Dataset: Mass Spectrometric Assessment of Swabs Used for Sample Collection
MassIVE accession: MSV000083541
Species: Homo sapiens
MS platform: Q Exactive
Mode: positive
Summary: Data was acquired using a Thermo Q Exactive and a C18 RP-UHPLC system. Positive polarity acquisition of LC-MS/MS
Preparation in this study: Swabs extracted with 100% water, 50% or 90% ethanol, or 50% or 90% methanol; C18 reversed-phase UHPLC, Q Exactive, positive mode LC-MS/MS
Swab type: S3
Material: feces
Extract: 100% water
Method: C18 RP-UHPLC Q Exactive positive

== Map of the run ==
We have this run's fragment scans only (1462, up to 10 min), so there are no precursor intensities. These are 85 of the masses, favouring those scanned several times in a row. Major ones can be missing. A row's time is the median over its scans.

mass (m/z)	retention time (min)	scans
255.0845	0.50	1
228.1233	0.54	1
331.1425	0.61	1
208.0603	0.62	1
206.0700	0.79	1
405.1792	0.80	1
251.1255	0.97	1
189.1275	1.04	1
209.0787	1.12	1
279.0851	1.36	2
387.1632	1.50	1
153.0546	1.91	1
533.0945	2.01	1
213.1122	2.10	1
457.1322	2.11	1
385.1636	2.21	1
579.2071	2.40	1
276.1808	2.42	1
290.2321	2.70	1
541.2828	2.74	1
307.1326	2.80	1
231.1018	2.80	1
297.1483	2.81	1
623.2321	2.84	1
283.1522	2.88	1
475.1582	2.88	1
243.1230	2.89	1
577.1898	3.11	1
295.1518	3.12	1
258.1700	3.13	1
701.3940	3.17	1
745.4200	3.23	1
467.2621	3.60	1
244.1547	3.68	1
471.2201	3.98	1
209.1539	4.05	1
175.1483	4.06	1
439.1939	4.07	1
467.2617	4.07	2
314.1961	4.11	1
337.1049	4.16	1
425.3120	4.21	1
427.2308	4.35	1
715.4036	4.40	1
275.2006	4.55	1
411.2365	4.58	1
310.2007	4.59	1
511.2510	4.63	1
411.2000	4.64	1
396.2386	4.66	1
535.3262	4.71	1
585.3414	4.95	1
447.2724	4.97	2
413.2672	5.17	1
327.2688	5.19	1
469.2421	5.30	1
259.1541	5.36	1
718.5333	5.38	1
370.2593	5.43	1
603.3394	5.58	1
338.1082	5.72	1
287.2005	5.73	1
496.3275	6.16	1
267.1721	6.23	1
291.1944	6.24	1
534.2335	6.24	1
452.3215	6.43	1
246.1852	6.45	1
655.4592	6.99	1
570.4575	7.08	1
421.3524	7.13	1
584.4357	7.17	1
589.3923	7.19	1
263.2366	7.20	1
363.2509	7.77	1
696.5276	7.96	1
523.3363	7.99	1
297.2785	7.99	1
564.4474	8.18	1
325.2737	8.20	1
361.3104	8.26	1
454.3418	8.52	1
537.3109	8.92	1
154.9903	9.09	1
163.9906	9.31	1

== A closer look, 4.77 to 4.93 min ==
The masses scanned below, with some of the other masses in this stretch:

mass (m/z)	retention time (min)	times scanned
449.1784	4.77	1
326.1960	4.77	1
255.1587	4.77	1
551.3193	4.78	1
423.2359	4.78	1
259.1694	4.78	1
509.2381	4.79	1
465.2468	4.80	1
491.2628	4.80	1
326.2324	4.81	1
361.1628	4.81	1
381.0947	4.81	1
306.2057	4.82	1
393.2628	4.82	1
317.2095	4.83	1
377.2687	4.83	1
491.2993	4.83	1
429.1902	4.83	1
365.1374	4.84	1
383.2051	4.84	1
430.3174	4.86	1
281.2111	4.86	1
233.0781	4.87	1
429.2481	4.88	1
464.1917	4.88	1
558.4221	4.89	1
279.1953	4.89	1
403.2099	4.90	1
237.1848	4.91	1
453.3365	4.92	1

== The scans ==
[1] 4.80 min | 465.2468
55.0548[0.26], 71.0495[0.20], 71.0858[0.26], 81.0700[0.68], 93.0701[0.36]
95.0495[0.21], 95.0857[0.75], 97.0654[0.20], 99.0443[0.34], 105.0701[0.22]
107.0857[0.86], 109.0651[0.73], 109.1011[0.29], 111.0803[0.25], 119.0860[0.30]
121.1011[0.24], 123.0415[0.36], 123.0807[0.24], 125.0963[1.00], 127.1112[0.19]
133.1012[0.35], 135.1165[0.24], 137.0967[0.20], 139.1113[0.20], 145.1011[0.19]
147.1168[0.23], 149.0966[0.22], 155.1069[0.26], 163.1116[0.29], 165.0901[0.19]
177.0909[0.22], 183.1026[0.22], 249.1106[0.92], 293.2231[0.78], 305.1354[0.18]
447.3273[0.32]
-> Likely formula C23H38O8 ([M+Na]+, ion C23H38NaO8+). A better scan would help confirm this.
Peak assignments:
- 55.0548 C4H7+
- 71.0495 C4H7O+
- 71.0858 C5H11+
- 81.0700 C6H9+
- 93.0701 C7H9+
- 95.0495 C6H7O+
- 95.0857 C7H11+
- 97.0654 C6H9O+
- 99.0443 C5H7O2+
- 105.0701 C8H9+
- 107.0857 C8H11+
- 109.0651 C7H9O+
- 109.1011 C8H13+
- 111.0803 C7H11O+
- 119.0860 C9H11+
- 121.1011 C9H13+
- 123.0415 C5H8NaO2+
- 123.0807 C8H11O+
- 125.0963 C8H13O+
- 127.1112 C8H15O+
- 133.1012 C10H13+
- 135.1165 C10H15+
- 137.0967 C9H13O+
- 139.1113 C9H15O+
- 145.1011 C11H13+
- 147.1168 C11H15+
- 149.0966 C10H13O+
- 155.1069 C9H15O2+
- 163.1116 C11H15O+
- 177.0909 C11H13O2+
- 183.1026 C10H15O3+
- 249.1106 C12H18NaO4+
- 305.1354 C15H22NaO5+ (loss of C8H16O3)

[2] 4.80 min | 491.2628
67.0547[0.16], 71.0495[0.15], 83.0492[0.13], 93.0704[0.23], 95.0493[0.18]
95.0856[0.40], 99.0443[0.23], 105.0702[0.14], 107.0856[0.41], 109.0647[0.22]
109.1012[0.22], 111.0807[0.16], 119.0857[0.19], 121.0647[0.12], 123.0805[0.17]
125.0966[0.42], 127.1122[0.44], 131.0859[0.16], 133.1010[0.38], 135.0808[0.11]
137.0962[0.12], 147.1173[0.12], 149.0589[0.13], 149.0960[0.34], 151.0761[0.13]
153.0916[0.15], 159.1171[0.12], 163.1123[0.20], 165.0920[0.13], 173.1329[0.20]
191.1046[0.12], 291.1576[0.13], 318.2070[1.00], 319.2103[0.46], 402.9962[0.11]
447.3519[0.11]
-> By mass alone: 173.1329 C13H17+, 165.0920 C10H13O2+, 163.1123 C11H15O+, 159.1171 C12H15+, 153.0916 C9H13O2+, 151.0761 C9H11O2+, 147.1173 C11H15+, 137.0962 C9H13O+, 135.0808 C9H11O+, 133.1010 C10H13+, 131.0859 C10H11+, 127.1122 C8H15O+, 125.0966 C8H13O+, 123.0805 C8H11O+, 119.0857 C9H11+, 111.0807 C7H11O+, 109.1012 C8H13+, 107.0856 C8H11+, 105.0702 C8H9+, 99.0443 C5H7O2+, 95.0856 C7H11+, 95.0493 C6H7O+, 93.0704 C7H9+, 83.0492 C5H7O+, 71.0495 C4H7O+, 67.0547 C5H7+. Formula: undetermined. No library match.

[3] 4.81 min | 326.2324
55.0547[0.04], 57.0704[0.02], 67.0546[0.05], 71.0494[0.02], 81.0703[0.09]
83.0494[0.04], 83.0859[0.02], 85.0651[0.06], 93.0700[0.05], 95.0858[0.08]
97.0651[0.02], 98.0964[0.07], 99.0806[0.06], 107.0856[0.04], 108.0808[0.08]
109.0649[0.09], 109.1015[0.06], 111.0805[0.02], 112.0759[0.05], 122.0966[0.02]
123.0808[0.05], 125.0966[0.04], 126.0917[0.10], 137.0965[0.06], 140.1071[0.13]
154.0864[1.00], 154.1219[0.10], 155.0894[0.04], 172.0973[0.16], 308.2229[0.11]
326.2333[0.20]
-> Ion formula C18H32NO4+; adduct and structure open.
Peak assignments:
- 67.0546 C5H7+
- 81.0703 C6H9+
- 85.0651 C5H9O+
- 93.0700 C7H9+
- 95.0858 C7H11+
- 98.0964 C6H12N+
- 99.0806 C6H11O+
- 107.0856 C8H11+
- 108.0808 C7H10N+
- 109.0649 C7H9O+
- 109.1015 C8H13+
- 112.0759 C6H10NO+
- 123.0808 C8H11O+
- 126.0917 C7H12NO+
- 137.0965 C9H13O+ (loss of C9H19NO3)
- 140.1071 C8H14NO+ (loss of C10H18O3)
- 154.0864 C8H12NO2+ (loss of C10H20O2)
- 154.1219 C9H16NO+ (loss of C9H16O3)
- 172.0973 C8H14NO3+ (loss of C10H18O)
- 308.2229 C18H30NO3+ (loss of H2O)
- 326.2333 C18H32NO4+ (precursor)

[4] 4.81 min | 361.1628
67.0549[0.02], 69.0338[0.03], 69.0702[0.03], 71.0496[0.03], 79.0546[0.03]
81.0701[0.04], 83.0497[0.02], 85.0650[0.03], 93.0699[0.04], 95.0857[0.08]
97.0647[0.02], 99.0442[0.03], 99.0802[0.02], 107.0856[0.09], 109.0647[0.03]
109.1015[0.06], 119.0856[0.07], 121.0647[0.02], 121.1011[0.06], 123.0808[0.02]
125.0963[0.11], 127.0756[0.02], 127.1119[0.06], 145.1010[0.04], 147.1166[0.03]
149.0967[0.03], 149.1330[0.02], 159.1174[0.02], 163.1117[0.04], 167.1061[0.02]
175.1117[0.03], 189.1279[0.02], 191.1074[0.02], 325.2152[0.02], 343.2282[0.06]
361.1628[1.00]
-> Likely formula C18H26O6 ([M+Na]+, ion C18H26NaO6+). A better scan would help confirm this.
Peak assignments:
- 67.0549 C5H7+
- 69.0338 C4H5O+
- 69.0702 C5H9+
- 71.0496 C4H7O+
- 79.0546 C6H7+
- 81.0701 C6H9+
- 83.0497 C5H7O+
- 85.0650 C5H9O+
- 93.0699 C7H9+
- 95.0857 C7H11+
- 97.0647 C6H9O+
- 99.0442 C5H7O2+
- 99.0802 C6H11O+
- 107.0856 C8H11+
- 109.0647 C7H9O+
- 109.1015 C8H13+
- 119.0856 C9H11+
- 121.0647 C8H9O+
- 121.1011 C9H13+
- 123.0808 C8H11O+
- 125.0963 C8H13O+
- 127.0756 C7H11O2+
- 127.1119 C8H15O+
- 145.1010 C11H13+
- 147.1166 C11H15+
- 149.0967 C10H13O+
- 149.1330 C11H17+
- 159.1174 C12H15+
- 163.1117 C11H15O+ (loss of C7H11NaO5)
- 167.1061 C10H15O2+ (loss of C8H11NaO4)
- 175.1117 C12H15O+ (loss of C6H11NaO5)
- 189.1279 C13H17O+ (loss of C5H9NaO5)
- 191.1074 C12H15O2+ (loss of C6H11NaO4)
- 361.1628 C18H26NaO6+ (precursor)

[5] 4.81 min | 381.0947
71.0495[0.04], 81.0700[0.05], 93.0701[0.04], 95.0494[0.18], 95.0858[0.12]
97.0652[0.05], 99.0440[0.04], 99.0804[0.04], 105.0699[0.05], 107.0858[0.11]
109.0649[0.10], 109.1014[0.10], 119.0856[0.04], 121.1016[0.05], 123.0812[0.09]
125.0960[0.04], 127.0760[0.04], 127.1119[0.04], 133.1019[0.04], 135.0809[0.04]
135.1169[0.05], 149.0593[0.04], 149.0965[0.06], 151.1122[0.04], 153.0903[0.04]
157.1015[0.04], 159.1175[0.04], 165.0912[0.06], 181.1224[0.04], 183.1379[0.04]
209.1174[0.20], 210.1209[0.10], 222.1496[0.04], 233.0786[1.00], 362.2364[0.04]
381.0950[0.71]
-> By mass alone: 149.0965 C10H13O+, 123.0812 C8H11O+, 121.1016 C9H13+, 109.1014 C8H13+, 109.0649 C7H9O+, 107.0858 C8H11+, 105.0699 C8H9+, 97.0652 C6H9O+, 95.0858 C7H11+, 95.0494 C6H7O+, 81.0700 C6H9+. Candidate ion formulas, none certain: C19H18NaO7+, score 0.42. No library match.

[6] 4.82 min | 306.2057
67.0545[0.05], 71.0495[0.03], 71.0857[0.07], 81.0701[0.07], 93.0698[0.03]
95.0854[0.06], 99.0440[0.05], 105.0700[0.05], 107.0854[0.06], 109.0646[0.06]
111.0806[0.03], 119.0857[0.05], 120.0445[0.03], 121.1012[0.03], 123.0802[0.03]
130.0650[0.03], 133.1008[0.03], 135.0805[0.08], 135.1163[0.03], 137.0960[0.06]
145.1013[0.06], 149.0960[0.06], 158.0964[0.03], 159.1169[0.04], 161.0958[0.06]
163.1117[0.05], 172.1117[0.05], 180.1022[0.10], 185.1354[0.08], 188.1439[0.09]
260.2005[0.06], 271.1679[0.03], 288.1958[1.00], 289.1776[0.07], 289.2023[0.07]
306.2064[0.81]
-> Ion formula C18H28NO3+; adduct and structure open.
Peak assignments:
- 67.0545 C5H7+
- 71.0857 C5H11+
- 81.0701 C6H9+
- 95.0854 C7H11+
- 99.0440 C5H7O2+
- 105.0700 C8H9+
- 107.0854 C8H11+ (loss of C10H17NO3)
- 109.0646 C7H9O+ (loss of C11H19NO2)
- 119.0857 C9H11+ (loss of C9H17NO3)
- 135.0805 C9H11O+ (loss of C9H17NO2)
- 137.0960 C9H13O+ (loss of C9H15NO2)
- 145.1013 C11H13+ (loss of C7H15NO3)
- 149.0960 C10H13O+ (loss of C8H15NO2)
- 159.1169 C12H15+ (loss of C6H13NO3)
- 161.0958 C11H13O+ (loss of C7H15NO2)
- 163.1117 C11H15O+ (loss of C7H13NO2)
- 172.1117 C12H14N+ (loss of C6H14O3)
- 180.1022 C10H14NO2+ (loss of C8H14O)
- 188.1439 C13H18N+ (loss of C5H10O3)
- 260.2005 C17H26NO+ (loss of CH2O2)
- 288.1958 C18H26NO2+ (loss of H2O)
- 306.2064 C18H28NO3+ (precursor)

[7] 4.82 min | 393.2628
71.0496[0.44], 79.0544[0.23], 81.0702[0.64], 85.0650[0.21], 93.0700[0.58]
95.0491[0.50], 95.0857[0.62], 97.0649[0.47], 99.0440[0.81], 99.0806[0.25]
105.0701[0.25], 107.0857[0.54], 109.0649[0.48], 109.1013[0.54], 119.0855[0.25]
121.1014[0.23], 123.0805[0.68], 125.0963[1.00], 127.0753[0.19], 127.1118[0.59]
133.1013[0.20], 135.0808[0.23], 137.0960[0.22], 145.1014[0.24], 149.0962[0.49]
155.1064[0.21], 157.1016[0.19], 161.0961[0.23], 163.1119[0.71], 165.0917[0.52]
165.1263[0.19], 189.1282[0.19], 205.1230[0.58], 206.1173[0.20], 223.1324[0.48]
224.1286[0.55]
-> Ion formula C23H37O5+; adduct and structure open. A better scan would help confirm this.
Peak assignments:
- 71.0496 C4H7O+
- 79.0544 C6H7+
- 81.0702 C6H9+
- 85.0650 C5H9O+
- 93.0700 C7H9+
- 95.0491 C6H7O+
- 95.0857 C7H11+
- 97.0649 C6H9O+
- 99.0440 C5H7O2+
- 99.0806 C6H11O+
- 105.0701 C8H9+
- 107.0857 C8H11+
- 109.0649 C7H9O+
- 109.1013 C8H13+
- 119.0855 C9H11+
- 121.1014 C9H13+
- 123.0805 C8H11O+
- 125.0963 C8H13O+
- 127.0753 C7H11O2+
- 127.1118 C8H15O+
- 133.1013 C10H13+
- 135.0808 C9H11O+
- 137.0960 C9H13O+
- 145.1014 C11H13+
- 149.0962 C10H13O+
- 155.1064 C9H15O2+
- 157.1016 C12H13+
- 161.0961 C11H13O+
- 163.1119 C11H15O+
- 165.0917 C10H13O2+
- 189.1282 C13H17O+
- 205.1230 C13H17O2+ (loss of C10H20O3)
- 223.1324 C13H19O3+ (loss of C10H18O2)

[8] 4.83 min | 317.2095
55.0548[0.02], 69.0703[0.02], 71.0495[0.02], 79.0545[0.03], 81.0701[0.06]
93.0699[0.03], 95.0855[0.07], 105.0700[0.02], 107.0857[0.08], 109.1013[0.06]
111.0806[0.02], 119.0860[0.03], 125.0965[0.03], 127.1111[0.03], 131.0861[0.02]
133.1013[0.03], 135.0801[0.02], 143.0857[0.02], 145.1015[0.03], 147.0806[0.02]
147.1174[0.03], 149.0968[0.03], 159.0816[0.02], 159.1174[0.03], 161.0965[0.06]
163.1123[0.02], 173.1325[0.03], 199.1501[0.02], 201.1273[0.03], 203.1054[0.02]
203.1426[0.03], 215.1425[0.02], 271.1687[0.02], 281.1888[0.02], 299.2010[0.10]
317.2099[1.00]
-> C20H29O3+ fits the precursor's mass; [M+H]+ of C20H28O3. Structure not assigned.
Peak assignments:
- 55.0548 C4H7+
- 69.0703 C5H9+
- 71.0495 C4H7O+
- 79.0545 C6H7+
- 81.0701 C6H9+
- 93.0699 C7H9+
- 95.0855 C7H11+
- 105.0700 C8H9+
- 107.0857 C8H11+
- 109.1013 C8H13+
- 111.0806 C7H11O+
- 119.0860 C9H11+ (loss of C11H18O3)
- 125.0965 C8H13O+ (loss of C12H16O2)
- 127.1111 C8H15O+ (loss of C12H14O2)
- 131.0861 C10H11+ (loss of C10H18O3)
- 133.1013 C10H13+ (loss of C10H16O3)
- 135.0801 C9H11O+ (loss of C11H18O2)
- 143.0857 C11H11+ (loss of C9H18O3)
- 145.1015 C11H13+ (loss of C9H16O3)
- 147.0806 C10H11O+ (loss of C10H18O2)
- 147.1174 C11H15+ (loss of C9H14O3)
- 149.0968 C10H13O+ (loss of C10H16O2)
- 159.0816 C11H11O+ (loss of C9H18O2)
- 159.1174 C12H15+ (loss of C8H14O3)
- 161.0965 C11H13O+ (loss of C9H16O2)
- 163.1123 C11H15O+ (loss of C9H14O2)
- 173.1325 C13H17+ (loss of C7H12O3)
- 201.1273 C14H17O+ (loss of C6H12O2)
- 203.1426 C14H19O+ (loss of C6H10O2)
- 215.1425 C15H19O+ (loss of C5H10O2)
- 271.1687 C18H23O2+ (loss of C2H6O)
- 299.2010 C20H27O2+ (loss of H2O)
- 317.2099 C20H29O3+ (precursor)

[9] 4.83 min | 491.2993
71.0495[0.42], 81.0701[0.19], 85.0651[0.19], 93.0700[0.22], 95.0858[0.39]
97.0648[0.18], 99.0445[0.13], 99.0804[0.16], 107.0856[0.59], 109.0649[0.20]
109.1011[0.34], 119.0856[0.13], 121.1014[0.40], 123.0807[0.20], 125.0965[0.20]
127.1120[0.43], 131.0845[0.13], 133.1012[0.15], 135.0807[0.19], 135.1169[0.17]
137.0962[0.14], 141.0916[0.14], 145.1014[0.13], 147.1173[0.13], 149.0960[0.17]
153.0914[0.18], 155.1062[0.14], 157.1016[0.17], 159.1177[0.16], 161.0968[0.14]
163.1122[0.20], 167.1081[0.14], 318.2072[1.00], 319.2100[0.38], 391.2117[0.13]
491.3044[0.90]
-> By mass alone: 163.1122 C11H15O+, 159.1177 C12H15+, 157.1016 C12H13+, 147.1173 C11H15+, 145.1014 C11H13+, 141.0916 C8H13O2+, 137.0962 C9H13O+, 135.1169 C10H15+, 135.0807 C9H11O+, 133.1012 C10H13+, 127.1120 C8H15O+, 125.0965 C8H13O+, 123.0807 C8H11O+, 121.1014 C9H13+, 119.0856 C9H11+, 109.1011 C8H13+, 109.0649 C7H9O+, 107.0856 C8H11+, 99.0804 C6H11O+, 99.0445 C5H7O2+, 97.0648 C6H9O+, 95.0858 C7H11+, 93.0700 C7H9+, 85.0651 C5H9O+, 81.0701 C6H9+, 71.0495 C4H7O+. Formula: undetermined. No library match.

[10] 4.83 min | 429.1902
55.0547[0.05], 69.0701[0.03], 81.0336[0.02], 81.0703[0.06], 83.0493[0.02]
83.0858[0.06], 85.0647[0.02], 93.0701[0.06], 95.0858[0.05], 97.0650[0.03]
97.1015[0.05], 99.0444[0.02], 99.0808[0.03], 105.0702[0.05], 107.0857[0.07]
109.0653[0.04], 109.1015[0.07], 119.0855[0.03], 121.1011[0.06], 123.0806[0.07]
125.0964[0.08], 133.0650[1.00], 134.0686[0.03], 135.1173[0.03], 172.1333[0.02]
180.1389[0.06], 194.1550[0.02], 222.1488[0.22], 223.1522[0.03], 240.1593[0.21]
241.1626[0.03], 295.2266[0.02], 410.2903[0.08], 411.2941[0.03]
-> By mass alone: 125.0964 C8H13O+, 123.0806 C8H11O+, 121.1011 C9H13+, 109.1015 C8H13+, 107.0857 C8H11+, 105.0702 C8H9+, 95.0858 C7H11+, 93.0701 C7H9+, 83.0858 C6H11+, 81.0703 C6H9+, 55.0547 C4H7+. Formula: undetermined. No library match.

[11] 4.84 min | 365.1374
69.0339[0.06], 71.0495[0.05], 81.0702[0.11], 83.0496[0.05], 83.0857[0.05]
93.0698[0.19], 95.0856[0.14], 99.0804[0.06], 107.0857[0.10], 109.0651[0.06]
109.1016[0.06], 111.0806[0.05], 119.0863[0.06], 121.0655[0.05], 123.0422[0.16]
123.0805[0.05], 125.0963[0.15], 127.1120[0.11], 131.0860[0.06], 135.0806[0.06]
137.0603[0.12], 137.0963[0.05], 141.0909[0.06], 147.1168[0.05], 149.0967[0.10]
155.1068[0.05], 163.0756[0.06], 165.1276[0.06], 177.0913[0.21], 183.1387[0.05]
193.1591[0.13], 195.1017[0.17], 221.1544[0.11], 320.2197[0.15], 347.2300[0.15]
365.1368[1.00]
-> Best ion formula, uncertain: C20H22NaO5+. A better scan would help confirm this.
Peak assignments:
- 69.0339 C4H5O+
- 71.0495 C4H7O+
- 81.0702 C6H9+
- 83.0496 C5H7O+
- 83.0857 C6H11+
- 93.0698 C7H9+
- 95.0856 C7H11+
- 99.0804 C6H11O+
- 107.0857 C8H11+
- 109.0651 C7H9O+
- 109.1016 C8H13+
- 111.0806 C7H11O+
- 119.0863 C9H11+
- 121.0655 C8H9O+
- 123.0422 C5H8NaO2+
- 123.0805 C8H11O+
- 125.0963 C8H13O+
- 127.1120 C8H15O+
- 131.0860 C10H11+
- 135.0806 C9H11O+
- 137.0603 C8H9O2+
- 137.0963 C9H13O+
- 141.0909 C8H13O2+
- 147.1168 C11H15+
- 149.0967 C10H13O+
- 155.1068 C9H15O2+
- 163.0756 C10H11O2+
- 165.1276 C11H17O+
- 177.0913 C11H13O2+ (loss of C9H9NaO3)
- 195.1017 C11H15O3+ (loss of C9H7NaO2)
- 365.1368 C20H22NaO5+ (precursor)

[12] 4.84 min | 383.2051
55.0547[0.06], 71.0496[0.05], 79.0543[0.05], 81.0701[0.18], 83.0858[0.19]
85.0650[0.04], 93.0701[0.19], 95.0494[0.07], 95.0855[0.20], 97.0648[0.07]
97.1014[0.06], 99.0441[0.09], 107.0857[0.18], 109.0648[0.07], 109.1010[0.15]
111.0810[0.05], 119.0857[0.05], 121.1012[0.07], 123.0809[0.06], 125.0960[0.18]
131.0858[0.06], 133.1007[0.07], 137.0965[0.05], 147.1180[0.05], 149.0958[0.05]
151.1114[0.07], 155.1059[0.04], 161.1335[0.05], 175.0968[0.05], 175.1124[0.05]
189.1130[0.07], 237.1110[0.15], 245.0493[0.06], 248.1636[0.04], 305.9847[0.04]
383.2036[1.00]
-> Best ion formula, uncertain: C16H27N6O5+. The call may need more than this one scan.
Peak assignments:
- 55.0547 C4H7+
- 71.0496 C4H7O+
- 79.0543 C6H7+
- 81.0701 C6H9+
- 83.0858 C6H11+
- 85.0650 C5H9O+
- 93.0701 C7H9+
- 95.0494 C6H7O+
- 95.0855 C7H11+
- 97.0648 C6H9O+
- 97.1014 C7H13+
- 99.0441 C5H7O2+
- 107.0857 C8H11+
- 109.0648 C7H9O+
- 109.1010 C8H13+
- 111.0810 C7H11O+
- 119.0857 C9H11+
- 121.1012 C9H13+
- 123.0809 C8H11O+
- 125.0960 C8H13O+
- 131.0858 C10H11+
- 133.1007 C10H13+
- 137.0965 C9H13O+
- 147.1180 C11H15+
- 149.0958 C10H13O+
- 151.1114 C10H15O+
- 161.1335 C12H17+
- 175.0968 C8H15O4+
- 175.1124 C12H15O+
- 237.1110 C11H15N3O3+•
- 248.1636 C13H20N4O+•
- 383.2036 C16H27N6O5+ (precursor)

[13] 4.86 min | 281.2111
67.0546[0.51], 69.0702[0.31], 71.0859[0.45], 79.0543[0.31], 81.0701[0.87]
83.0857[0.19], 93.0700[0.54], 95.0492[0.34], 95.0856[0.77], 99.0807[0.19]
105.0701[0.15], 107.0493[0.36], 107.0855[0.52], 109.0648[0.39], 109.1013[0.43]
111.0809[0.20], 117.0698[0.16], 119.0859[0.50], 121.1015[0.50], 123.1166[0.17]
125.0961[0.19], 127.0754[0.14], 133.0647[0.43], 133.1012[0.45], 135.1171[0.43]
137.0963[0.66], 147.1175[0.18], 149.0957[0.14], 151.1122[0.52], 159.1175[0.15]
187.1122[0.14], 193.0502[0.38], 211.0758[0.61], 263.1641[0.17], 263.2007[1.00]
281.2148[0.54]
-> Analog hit: FA 18:2;O3 | [M+H-2H2O]+ | delta -12.0000 | -C. That gives C17H29O3+. Treat the relationship as a lead only.
Peak assignments:
- 67.0546 C5H7+
- 69.0702 C5H9+
- 71.0859 C5H11+
- 79.0543 C6H7+
- 81.0701 C6H9+
- 83.0857 C6H11+ (loss of C11H18O3)
- 93.0700 C7H9+ (loss of C10H20O3)
- 95.0492 C6H7O+ (loss of C11H22O2)
- 95.0856 C7H11+ (loss of C10H18O3)
- 105.0701 C8H9+ (loss of C9H20O3)
- 107.0493 C7H7O+ (loss of C10H22O2)
- 107.0855 C8H11+ (loss of C9H18O3)
- 109.0648 C7H9O+ (loss of C10H20O2)
- 109.1013 C8H13+ (loss of C9H16O3)
- 111.0809 C7H11O+ (loss of C10H18O2)
- 117.0698 C9H9+
- 119.0859 C9H11+ (loss of C8H18O3)
- 121.1015 C9H13+ (loss of C8H16O3)
- 123.1166 C9H15+ (loss of C8H14O3)
- 125.0961 C8H13O+ (loss of C9H16O2)
- 133.1012 C10H13+ (loss of C7H16O3)
- 135.1171 C10H15+ (loss of C7H14O3)
- 137.0963 C9H13O+ (loss of C8H16O2)
- 147.1175 C11H15+ (loss of C6H14O3)
- 149.0957 C10H13O+ (loss of C7H16O2)
- 151.1122 C10H15O+ (loss of C7H14O2)
- 263.2007 C17H27O2+ (loss of H2O)
- 281.2148 C17H29O3+ (precursor)

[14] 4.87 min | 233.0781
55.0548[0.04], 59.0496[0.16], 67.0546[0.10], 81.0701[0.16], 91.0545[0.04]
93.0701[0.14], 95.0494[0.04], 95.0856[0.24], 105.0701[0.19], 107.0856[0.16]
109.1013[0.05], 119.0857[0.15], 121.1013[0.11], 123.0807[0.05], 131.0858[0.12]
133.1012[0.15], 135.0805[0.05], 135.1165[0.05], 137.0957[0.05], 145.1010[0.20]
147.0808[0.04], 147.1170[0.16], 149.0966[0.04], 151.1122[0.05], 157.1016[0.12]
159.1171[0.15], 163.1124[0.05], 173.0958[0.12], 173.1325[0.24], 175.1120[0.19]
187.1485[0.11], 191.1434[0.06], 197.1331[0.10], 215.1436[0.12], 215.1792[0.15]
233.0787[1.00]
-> Best ion formula, uncertain: C11H14NaO4+.
Peak assignments:
- 55.0548 C4H7+ (loss of C7H7NaO4)
- 59.0496 C3H7O+ (loss of C8H7NaO3)
- 67.0546 C5H7+ (loss of C6H7NaO4)
- 81.0701 C6H9+ (loss of C5H5NaO4)
- 91.0545 C7H7+ (loss of C4H7NaO4)
- 93.0701 C7H9+ (loss of C4H5NaO4)
- 95.0494 C6H7O+ (loss of C5H7NaO3)
- 95.0856 C7H11+ (loss of C4H3NaO4)
- 105.0701 C8H9+ (loss of C3H5NaO4)
- 107.0856 C8H11+ (loss of C3H3NaO4)
- 109.1013 C8H13+ (loss of C3HNaO4)
- 119.0857 C9H11+ (loss of C2H3NaO4)
- 121.1013 C9H13+ (loss of C2HNaO4)
- 123.0807 C8H11O+ (loss of C3H3NaO3)
- 131.0858 C10H11+ (loss of CH3NaO4)
- 135.0805 C9H11O+ (loss of C2H3NaO3)
- 137.0957 C9H13O+ (loss of C2HNaO3)
- 147.0808 C10H11O+ (loss of CH3NaO3)
- 149.0966 C10H13O+ (loss of CHNaO3)
- 233.0787 C11H14NaO4+ (precursor)

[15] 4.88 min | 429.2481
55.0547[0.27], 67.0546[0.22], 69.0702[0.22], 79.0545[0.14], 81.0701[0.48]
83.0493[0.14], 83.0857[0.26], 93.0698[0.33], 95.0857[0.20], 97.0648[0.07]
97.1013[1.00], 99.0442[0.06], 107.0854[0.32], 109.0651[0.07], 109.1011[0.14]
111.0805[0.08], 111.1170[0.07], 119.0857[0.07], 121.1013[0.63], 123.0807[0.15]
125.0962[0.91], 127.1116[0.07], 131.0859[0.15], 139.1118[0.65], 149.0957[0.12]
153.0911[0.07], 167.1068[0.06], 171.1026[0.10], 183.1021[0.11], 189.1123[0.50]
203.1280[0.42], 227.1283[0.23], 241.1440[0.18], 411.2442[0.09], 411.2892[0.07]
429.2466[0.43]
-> Ion formula C22H37O8+; adduct and structure open.
Peak assignments:
- 55.0547 C4H7+
- 67.0546 C5H7+
- 69.0702 C5H9+
- 79.0545 C6H7+
- 81.0701 C6H9+
- 83.0493 C5H7O+
- 83.0857 C6H11+
- 93.0698 C7H9+
- 95.0857 C7H11+
- 97.0648 C6H9O+
- 97.1013 C7H13+
- 99.0442 C5H7O2+
- 107.0854 C8H11+
- 109.0651 C7H9O+
- 109.1011 C8H13+
- 111.0805 C7H11O+
- 111.1170 C8H15+
- 119.0857 C9H11+
- 121.1013 C9H13+
- 123.0807 C8H11O+
- 125.0962 C8H13O+
- 127.1116 C8H15O+
- 131.0859 C10H11+
- 139.1118 C9H15O+
- 149.0957 C10H13O+
- 153.0911 C9H13O2+
- 167.1068 C10H15O2+
- 171.1026 C9H15O3+
- 183.1021 C10H15O3+
- 189.1123 C9H17O4+
- 203.1280 C10H19O4+
- 227.1283 C12H19O4+
- 241.1440 C13H21O4+ (loss of C9H16O4)
- 429.2466 C22H37O8+ (precursor)

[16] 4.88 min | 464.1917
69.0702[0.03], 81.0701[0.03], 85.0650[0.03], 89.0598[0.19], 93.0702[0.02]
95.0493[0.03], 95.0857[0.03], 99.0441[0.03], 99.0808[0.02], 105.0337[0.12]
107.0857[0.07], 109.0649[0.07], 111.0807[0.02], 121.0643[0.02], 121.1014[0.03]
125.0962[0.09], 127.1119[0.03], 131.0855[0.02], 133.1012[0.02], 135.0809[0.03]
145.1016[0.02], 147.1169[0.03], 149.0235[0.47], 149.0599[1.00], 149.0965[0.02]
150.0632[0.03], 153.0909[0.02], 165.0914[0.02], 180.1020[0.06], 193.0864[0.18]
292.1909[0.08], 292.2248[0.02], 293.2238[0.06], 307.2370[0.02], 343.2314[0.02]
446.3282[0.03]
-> Likely formula C23H26O9 ([M+NH4]+, ion C23H30NO9+).
Peak assignments:
- 89.0598 C4H9O2+
- 105.0337 C7H5O+
- 107.0857 C8H11+
- 109.0649 C7H9O+
- 125.0962 C8H13O+
- 149.0235 C8H5O3+
- 149.0599 C9H9O2+
- 180.1020 C10H14NO2+
- 193.0864 C11H13O3+
- 292.1909 C17H26NO3+ (loss of C6H4O6)
Chance of each structure for C23H26O9 [M+NH4]+:
- O=C(OCCOCCOC(=O)c1ccccc1C(=O)OCCOCCO)c1ccccc1 (in silico): 0.23
- something else: 0.77

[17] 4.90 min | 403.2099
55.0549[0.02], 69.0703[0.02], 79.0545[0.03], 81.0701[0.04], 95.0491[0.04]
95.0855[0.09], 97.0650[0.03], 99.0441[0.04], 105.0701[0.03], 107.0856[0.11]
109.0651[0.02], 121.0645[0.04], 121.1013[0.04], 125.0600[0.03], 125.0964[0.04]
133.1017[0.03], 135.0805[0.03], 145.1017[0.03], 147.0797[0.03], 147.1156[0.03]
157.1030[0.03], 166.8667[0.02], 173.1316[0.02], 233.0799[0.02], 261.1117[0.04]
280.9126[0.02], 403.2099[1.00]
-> Best ion formula, uncertain: C21H32NaO6+. Class: Prenol lipids.
Peak assignments:
- 55.0549 C4H7+
- 69.0703 C5H9+
- 79.0545 C6H7+
- 81.0701 C6H9+
- 95.0491 C6H7O+
- 95.0855 C7H11+
- 97.0650 C6H9O+
- 99.0441 C5H7O2+
- 105.0701 C8H9+
- 107.0856 C8H11+
- 109.0651 C7H9O+
- 121.0645 C8H9O+
- 121.1013 C9H13+
- 125.0600 C7H9O2+
- 125.0964 C8H13O+
- 133.1017 C10H13+
- 135.0805 C9H11O+
- 145.1017 C11H13+
- 147.0797 C10H11O+
- 233.0799 C11H14NaO4+ (loss of C10H18O2)
- 261.1117 C15H17O4+
- 403.2099 C21H32NaO6+ (precursor)

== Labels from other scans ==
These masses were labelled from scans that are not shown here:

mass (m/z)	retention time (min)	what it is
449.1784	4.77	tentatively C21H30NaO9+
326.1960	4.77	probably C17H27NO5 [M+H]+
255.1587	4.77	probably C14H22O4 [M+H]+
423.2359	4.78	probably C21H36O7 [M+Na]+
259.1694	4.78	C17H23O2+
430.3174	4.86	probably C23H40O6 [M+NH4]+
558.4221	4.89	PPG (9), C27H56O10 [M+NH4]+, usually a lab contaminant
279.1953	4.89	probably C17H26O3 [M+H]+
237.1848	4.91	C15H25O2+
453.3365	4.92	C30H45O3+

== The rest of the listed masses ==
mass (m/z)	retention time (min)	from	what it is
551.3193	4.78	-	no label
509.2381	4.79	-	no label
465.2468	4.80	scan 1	probably C23H38O8 [M+Na]+
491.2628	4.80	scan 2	no label
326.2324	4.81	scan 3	C18H32NO4+
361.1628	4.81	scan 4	probably C18H26O6 [M+Na]+
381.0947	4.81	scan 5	no label
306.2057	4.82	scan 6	C18H28NO3+
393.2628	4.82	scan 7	probably C23H37O5+
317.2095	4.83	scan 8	probably C20H28O3 [M+H]+
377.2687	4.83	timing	probably [M+H-2H2O]+ of the molecule that gives 430.3174 (C23H40O6)
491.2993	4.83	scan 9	no label
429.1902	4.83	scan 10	no label
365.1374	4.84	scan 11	tentatively C20H22NaO5+
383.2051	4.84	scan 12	tentatively C16H27N6O5+
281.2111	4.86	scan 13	C17H29O3+
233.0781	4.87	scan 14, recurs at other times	tentatively C11H14NaO4+ (perhaps background, or a peak's tail)
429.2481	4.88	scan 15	C22H37O8+
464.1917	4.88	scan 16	probably C23H26O9 [M+NH4]+
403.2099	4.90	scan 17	tentatively C21H32NaO6+

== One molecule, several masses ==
- At 4.86 min, 2 masses probably come from one molecule, C23H40O6: 430.3174 [M+NH4]+ and 377.2687 [M+H-2H2O]+.